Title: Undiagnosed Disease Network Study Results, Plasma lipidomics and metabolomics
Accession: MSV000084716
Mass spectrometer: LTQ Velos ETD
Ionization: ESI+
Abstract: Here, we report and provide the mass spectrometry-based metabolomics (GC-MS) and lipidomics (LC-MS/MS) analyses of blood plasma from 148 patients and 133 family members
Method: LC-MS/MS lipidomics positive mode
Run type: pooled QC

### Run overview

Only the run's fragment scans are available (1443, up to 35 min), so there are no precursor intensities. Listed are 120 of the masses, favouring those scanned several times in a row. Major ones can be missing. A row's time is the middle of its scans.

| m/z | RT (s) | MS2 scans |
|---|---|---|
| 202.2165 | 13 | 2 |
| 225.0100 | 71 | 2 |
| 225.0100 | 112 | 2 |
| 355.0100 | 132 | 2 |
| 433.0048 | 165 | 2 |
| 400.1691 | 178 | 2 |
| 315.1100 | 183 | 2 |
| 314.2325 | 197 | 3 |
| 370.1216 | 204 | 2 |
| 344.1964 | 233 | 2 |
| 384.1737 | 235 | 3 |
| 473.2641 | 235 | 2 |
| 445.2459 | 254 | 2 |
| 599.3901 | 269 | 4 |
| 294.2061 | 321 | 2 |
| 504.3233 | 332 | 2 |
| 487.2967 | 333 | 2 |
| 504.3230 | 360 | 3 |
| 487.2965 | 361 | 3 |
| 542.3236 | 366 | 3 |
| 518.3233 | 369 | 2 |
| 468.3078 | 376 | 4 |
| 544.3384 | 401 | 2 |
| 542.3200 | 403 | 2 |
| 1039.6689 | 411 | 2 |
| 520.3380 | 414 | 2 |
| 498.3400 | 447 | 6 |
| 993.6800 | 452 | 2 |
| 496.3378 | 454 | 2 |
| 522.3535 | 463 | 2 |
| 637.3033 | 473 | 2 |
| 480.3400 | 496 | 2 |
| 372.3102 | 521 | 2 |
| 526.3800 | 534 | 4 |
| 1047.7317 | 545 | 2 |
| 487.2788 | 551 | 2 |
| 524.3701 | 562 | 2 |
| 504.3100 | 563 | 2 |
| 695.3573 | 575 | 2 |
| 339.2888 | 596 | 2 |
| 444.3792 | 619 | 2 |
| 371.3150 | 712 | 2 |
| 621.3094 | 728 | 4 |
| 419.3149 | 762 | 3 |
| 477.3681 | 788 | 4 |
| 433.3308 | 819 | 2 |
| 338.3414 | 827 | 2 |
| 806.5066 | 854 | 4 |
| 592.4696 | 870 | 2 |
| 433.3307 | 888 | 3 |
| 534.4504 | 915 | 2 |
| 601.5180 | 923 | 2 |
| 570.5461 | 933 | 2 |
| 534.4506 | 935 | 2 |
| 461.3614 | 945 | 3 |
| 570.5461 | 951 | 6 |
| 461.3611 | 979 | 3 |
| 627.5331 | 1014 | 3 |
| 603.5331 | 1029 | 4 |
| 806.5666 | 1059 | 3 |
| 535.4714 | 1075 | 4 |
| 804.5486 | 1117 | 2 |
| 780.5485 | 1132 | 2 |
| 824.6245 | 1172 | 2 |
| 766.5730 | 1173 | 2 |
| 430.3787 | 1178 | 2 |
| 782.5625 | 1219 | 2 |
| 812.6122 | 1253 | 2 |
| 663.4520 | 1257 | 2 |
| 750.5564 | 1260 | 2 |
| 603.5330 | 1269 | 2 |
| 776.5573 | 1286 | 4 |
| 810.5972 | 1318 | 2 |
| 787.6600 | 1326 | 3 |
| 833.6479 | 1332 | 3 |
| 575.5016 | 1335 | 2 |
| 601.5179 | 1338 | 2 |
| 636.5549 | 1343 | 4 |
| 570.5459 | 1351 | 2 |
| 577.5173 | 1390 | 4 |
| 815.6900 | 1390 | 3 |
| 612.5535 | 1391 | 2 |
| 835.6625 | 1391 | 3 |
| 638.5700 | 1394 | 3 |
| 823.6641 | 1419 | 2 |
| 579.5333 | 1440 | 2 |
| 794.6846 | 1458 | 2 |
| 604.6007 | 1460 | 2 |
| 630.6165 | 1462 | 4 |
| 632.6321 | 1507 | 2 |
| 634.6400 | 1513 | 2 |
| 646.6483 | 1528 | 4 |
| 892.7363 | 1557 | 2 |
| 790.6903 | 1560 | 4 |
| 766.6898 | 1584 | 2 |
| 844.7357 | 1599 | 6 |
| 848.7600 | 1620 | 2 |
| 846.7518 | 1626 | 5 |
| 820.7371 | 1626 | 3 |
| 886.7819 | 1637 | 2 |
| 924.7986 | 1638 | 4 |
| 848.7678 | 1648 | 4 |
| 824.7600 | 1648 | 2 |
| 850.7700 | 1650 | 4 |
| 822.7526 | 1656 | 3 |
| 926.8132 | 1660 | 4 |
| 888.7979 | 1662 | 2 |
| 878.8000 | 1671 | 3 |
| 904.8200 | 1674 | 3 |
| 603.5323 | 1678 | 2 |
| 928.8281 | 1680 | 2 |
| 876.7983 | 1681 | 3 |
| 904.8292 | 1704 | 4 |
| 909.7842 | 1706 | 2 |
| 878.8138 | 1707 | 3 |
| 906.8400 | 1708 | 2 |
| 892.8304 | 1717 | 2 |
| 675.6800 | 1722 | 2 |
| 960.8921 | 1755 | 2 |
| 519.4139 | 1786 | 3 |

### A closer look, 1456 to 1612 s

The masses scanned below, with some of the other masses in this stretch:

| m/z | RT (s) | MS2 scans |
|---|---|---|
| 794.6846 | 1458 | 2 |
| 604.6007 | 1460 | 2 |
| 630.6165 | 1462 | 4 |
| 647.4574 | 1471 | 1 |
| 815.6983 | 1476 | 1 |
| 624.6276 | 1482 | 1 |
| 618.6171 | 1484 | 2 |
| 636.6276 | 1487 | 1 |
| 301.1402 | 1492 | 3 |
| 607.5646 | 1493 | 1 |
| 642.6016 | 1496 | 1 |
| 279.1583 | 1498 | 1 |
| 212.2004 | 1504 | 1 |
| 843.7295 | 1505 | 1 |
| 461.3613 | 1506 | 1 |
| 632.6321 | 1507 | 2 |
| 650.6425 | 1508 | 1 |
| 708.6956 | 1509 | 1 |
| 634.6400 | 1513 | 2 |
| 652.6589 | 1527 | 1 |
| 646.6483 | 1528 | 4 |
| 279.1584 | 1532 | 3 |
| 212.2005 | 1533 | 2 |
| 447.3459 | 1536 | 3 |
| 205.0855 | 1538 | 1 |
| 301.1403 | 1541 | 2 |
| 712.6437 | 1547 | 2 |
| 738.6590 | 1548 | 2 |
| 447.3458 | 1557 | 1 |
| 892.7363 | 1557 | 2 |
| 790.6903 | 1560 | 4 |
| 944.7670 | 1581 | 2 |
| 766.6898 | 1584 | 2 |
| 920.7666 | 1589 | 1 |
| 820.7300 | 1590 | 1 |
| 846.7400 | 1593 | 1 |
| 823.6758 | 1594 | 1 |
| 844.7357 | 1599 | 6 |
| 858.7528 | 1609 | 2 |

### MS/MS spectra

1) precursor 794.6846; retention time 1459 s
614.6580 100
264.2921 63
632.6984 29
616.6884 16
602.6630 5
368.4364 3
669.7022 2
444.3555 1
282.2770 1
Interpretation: Tentatively the lipid HexCer 42:1;O2 (C48H93NO8, [M+H-H2O]+).
Assigned peaks: 602.6630 C42H84N+; 614.6580 C43H84N+

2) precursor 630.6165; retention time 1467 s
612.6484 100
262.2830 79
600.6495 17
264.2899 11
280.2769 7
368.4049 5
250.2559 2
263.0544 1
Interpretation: Likely inorganic or metal-containing ion. A better scan would help confirm this.

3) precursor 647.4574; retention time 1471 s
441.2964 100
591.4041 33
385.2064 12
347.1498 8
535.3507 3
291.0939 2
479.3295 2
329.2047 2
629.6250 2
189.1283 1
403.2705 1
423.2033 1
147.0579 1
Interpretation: The ion is C42H64O3P+. A better scan would help confirm this.

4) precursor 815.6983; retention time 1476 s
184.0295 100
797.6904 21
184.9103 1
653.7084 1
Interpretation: Best ion formula, uncertain: C47H96N2O6P+.

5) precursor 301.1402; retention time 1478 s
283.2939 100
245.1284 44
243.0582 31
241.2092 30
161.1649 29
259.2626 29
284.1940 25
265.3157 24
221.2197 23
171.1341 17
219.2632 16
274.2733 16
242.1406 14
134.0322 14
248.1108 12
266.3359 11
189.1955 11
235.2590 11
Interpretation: Best ion formula, uncertain: C16H22NaO4+. A better scan would help confirm this.

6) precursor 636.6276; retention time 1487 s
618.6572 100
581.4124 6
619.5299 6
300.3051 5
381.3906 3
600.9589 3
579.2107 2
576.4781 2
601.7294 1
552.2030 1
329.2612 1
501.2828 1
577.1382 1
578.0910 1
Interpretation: Best ion formula, uncertain: C41H82NO3+. This ion alone may not settle the call. Some main peaks are unassigned, so the spectrum may be mixed.

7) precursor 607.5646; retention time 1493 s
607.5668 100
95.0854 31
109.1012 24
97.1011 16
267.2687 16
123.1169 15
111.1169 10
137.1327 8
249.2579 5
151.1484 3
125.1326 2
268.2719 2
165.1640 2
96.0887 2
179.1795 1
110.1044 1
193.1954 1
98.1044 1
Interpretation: The ion is C39H75O4+.
Assigned peaks: 95.0854 C7H11+; 97.1011 C7H13+; 109.1012 C8H13+; 111.1169 C8H15+; 123.1169 C9H15+; 125.1326 C9H17+; 137.1327 C10H17+; 151.1484 C11H19+; 165.1640 C12H21+; 179.1795 C13H23+; 249.2579 C18H33+; 267.2687 C18H35O+; 607.5668 C39H75O4+ (precursor)

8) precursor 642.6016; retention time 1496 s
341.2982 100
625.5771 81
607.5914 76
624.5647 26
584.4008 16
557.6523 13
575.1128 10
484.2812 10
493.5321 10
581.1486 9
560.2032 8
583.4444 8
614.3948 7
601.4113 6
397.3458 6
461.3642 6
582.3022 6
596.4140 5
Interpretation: The ion is C39H80NO5+.

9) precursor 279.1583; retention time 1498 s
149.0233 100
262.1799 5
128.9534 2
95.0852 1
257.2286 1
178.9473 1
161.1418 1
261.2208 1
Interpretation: C16H23O4+; most likely C16H22O4 as [M+H]+. No structure assigned. Class: Benzene and substituted derivatives.
Assigned peaks: 149.0233 C8H5O3+

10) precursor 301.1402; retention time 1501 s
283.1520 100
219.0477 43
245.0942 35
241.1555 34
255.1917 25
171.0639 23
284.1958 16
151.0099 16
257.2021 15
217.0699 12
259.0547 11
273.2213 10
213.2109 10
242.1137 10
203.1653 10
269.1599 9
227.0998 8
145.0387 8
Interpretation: Best ion formula, uncertain: C16H22NaO4+.

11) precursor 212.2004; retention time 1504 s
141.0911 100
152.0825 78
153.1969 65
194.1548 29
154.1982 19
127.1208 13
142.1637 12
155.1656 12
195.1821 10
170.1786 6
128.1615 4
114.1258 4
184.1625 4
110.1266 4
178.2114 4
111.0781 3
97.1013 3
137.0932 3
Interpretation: Best ion formula, uncertain: C13H26NO+. A better scan would help confirm this. Some main peaks are unassigned, so the spectrum may be mixed.

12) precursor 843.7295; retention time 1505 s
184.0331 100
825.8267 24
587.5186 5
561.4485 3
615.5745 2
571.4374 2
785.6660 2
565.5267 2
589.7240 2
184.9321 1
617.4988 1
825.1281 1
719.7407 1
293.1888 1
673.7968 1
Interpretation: Best ion formula, uncertain: C49H100N2O6P+. A better scan would help confirm this. Some main peaks are unassigned, so the spectrum may be mixed.

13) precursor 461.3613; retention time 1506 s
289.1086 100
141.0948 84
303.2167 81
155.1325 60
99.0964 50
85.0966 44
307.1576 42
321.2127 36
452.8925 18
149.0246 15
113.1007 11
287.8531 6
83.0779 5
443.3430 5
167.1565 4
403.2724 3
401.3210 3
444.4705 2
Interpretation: Best ion formula, uncertain: C29H49O4+. This ion alone may not settle the call. Some main peaks are unassigned, so the spectrum may be mixed.

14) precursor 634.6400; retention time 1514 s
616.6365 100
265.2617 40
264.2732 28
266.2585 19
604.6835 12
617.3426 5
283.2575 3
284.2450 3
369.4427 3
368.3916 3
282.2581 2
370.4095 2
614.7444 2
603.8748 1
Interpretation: Best ion formula, uncertain: C42H82NO2+. The selected precursor is its M+2 isotope peak.

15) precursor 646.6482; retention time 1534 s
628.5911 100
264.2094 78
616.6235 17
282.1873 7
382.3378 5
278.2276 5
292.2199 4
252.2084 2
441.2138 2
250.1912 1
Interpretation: The ion is C43H84NO2+. A better scan would help confirm this. Some main peaks are unassigned, so the spectrum may be mixed.

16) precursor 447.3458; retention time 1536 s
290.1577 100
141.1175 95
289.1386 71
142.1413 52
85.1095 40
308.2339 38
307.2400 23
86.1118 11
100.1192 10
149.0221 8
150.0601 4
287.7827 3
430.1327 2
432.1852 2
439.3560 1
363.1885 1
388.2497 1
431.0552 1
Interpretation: Best ion formula, uncertain: C28H47O4+. A better scan would help confirm this. Some main peaks are unassigned, so the spectrum may be mixed.

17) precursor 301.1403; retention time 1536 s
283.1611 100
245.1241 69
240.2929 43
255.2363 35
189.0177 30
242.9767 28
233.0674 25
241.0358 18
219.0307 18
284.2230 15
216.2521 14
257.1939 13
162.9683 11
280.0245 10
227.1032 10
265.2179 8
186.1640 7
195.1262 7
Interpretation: Best ion formula, uncertain: C16H22NaO4+.

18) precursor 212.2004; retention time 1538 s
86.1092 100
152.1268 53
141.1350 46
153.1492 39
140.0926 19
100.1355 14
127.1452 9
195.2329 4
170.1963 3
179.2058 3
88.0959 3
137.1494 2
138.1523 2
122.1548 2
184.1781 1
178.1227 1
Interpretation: The ion is C13H26NO+. Some main peaks are unassigned, so the spectrum may be mixed.

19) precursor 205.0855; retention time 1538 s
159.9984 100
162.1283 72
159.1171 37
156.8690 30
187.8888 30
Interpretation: Best ion formula, uncertain: C12H13O3+. A better scan would help confirm this.

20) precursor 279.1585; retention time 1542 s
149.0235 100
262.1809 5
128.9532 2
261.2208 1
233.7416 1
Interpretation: C16H23O4+; most likely C16H22O4 as [M+H]+. No structure assigned.
Assigned peaks: 149.0235 C8H5O3+

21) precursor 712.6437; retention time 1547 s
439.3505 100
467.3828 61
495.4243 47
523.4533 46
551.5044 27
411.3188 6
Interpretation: Best ion formula, uncertain: C43H86NO6+. A better scan would help confirm this. Some main peaks are unassigned, so the spectrum may be mixed.

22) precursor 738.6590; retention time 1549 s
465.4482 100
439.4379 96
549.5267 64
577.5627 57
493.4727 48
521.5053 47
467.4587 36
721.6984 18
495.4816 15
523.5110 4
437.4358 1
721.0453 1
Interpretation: The ion is C45H88NO6+. A better scan would help confirm this.

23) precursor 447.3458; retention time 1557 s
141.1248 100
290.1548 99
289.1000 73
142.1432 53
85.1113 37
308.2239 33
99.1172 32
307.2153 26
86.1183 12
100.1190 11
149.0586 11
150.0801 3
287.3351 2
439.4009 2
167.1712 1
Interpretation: Best ion formula, uncertain: C28H47O4+. A better scan would help confirm this. Some main peaks are unassigned, so the spectrum may be mixed.

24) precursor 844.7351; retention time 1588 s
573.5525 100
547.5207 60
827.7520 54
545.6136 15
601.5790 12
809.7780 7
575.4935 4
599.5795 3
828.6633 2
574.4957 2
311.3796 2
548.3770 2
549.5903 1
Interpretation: The ion is C53H98NO6+. A better scan would help confirm this.

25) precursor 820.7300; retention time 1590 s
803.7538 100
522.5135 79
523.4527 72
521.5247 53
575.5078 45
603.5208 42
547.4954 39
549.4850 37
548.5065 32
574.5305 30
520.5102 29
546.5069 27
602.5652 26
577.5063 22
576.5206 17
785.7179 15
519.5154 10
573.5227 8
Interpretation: Best ion formula, uncertain: C51H96NO6+. The selected precursor is its M+2 isotope peak.

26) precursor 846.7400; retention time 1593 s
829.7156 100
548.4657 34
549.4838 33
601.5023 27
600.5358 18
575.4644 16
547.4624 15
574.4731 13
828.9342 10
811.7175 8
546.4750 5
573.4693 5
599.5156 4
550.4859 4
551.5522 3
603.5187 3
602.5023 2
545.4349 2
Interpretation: Best ion formula, uncertain: C53H98NO6+. The selected precursor is its M+2 isotope peak.

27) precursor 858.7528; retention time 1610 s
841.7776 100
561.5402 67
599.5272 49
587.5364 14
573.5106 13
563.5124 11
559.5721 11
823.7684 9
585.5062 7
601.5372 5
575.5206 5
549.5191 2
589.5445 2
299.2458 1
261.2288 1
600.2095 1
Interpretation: Best ion formula, uncertain: C54H100NO6+.

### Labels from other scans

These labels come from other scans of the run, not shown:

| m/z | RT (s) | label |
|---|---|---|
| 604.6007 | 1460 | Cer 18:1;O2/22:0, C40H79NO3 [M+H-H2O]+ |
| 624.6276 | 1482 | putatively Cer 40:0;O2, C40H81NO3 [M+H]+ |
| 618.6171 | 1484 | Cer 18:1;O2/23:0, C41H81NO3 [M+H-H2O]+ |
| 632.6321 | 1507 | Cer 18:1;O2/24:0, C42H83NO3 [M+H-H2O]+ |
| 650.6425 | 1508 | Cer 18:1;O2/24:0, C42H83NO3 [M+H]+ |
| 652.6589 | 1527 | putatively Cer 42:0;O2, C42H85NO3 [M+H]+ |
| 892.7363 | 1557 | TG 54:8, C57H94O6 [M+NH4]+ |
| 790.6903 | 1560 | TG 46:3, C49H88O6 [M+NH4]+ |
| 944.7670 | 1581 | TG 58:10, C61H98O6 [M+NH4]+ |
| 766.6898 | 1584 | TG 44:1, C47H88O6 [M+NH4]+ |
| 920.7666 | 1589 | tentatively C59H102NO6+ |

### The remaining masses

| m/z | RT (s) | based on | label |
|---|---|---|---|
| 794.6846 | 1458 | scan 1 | tentatively HexCer 42:1;O2, C48H93NO8 [M+H-H2O]+ |
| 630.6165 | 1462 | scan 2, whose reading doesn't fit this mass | unlabelled |
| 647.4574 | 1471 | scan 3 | probably C42H64O3P+ |
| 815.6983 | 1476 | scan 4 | tentatively C47H96N2O6P+ |
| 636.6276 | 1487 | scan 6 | tentatively C41H82NO3+ (the spectrum may be mixed) |
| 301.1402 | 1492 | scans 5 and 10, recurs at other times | tentatively C16H22NaO4+ (perhaps background, or a peak's tail) |
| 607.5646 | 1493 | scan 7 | C39H75O4+ |
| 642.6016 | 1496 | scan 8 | probably C39H80NO5+ |
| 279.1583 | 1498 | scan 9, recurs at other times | probably C16H22O4 [M+H]+ (perhaps background, or a peak's tail) |
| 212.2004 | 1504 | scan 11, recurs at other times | tentatively C13H26NO+ (the spectrum may be mixed) (perhaps background, or a peak's tail) |
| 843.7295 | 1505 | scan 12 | tentatively C49H100N2O6P+ (the spectrum may be mixed) |
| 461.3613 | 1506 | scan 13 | tentatively C29H49O4+ (the spectrum may be mixed) |
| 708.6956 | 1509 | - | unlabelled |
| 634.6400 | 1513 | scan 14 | perhaps an isotope peak of C42H82NO2+ |
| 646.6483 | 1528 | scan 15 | probably C43H84NO2+ (the spectrum may be mixed) |
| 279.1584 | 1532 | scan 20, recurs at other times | probably C16H22O4 [M+H]+ (perhaps background, or a peak's tail) |
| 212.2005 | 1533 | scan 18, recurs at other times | probably C13H26NO+ (the spectrum may be mixed) (perhaps background, or a peak's tail) |
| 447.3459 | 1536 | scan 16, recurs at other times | tentatively C28H47O4+ (the spectrum may be mixed) (perhaps background, or a peak's tail) |
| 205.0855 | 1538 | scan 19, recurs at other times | tentatively C12H13O3+ (perhaps background, or a peak's tail) |
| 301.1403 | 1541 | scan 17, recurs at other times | tentatively C16H22NaO4+ (perhaps background, or a peak's tail) |
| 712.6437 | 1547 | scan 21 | tentatively C43H86NO6+ (the spectrum may be mixed) |
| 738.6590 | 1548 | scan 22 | probably C45H88NO6+ |
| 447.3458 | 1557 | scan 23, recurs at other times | tentatively C28H47O4+ (the spectrum may be mixed) (perhaps background, or a peak's tail) |
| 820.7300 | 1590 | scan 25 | perhaps an isotope peak of C51H96NO6+ |
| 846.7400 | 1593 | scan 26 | perhaps an isotope peak of C53H98NO6+ |
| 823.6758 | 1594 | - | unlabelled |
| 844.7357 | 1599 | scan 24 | probably C53H98NO6+ |
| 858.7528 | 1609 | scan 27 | tentatively C54H100NO6+ |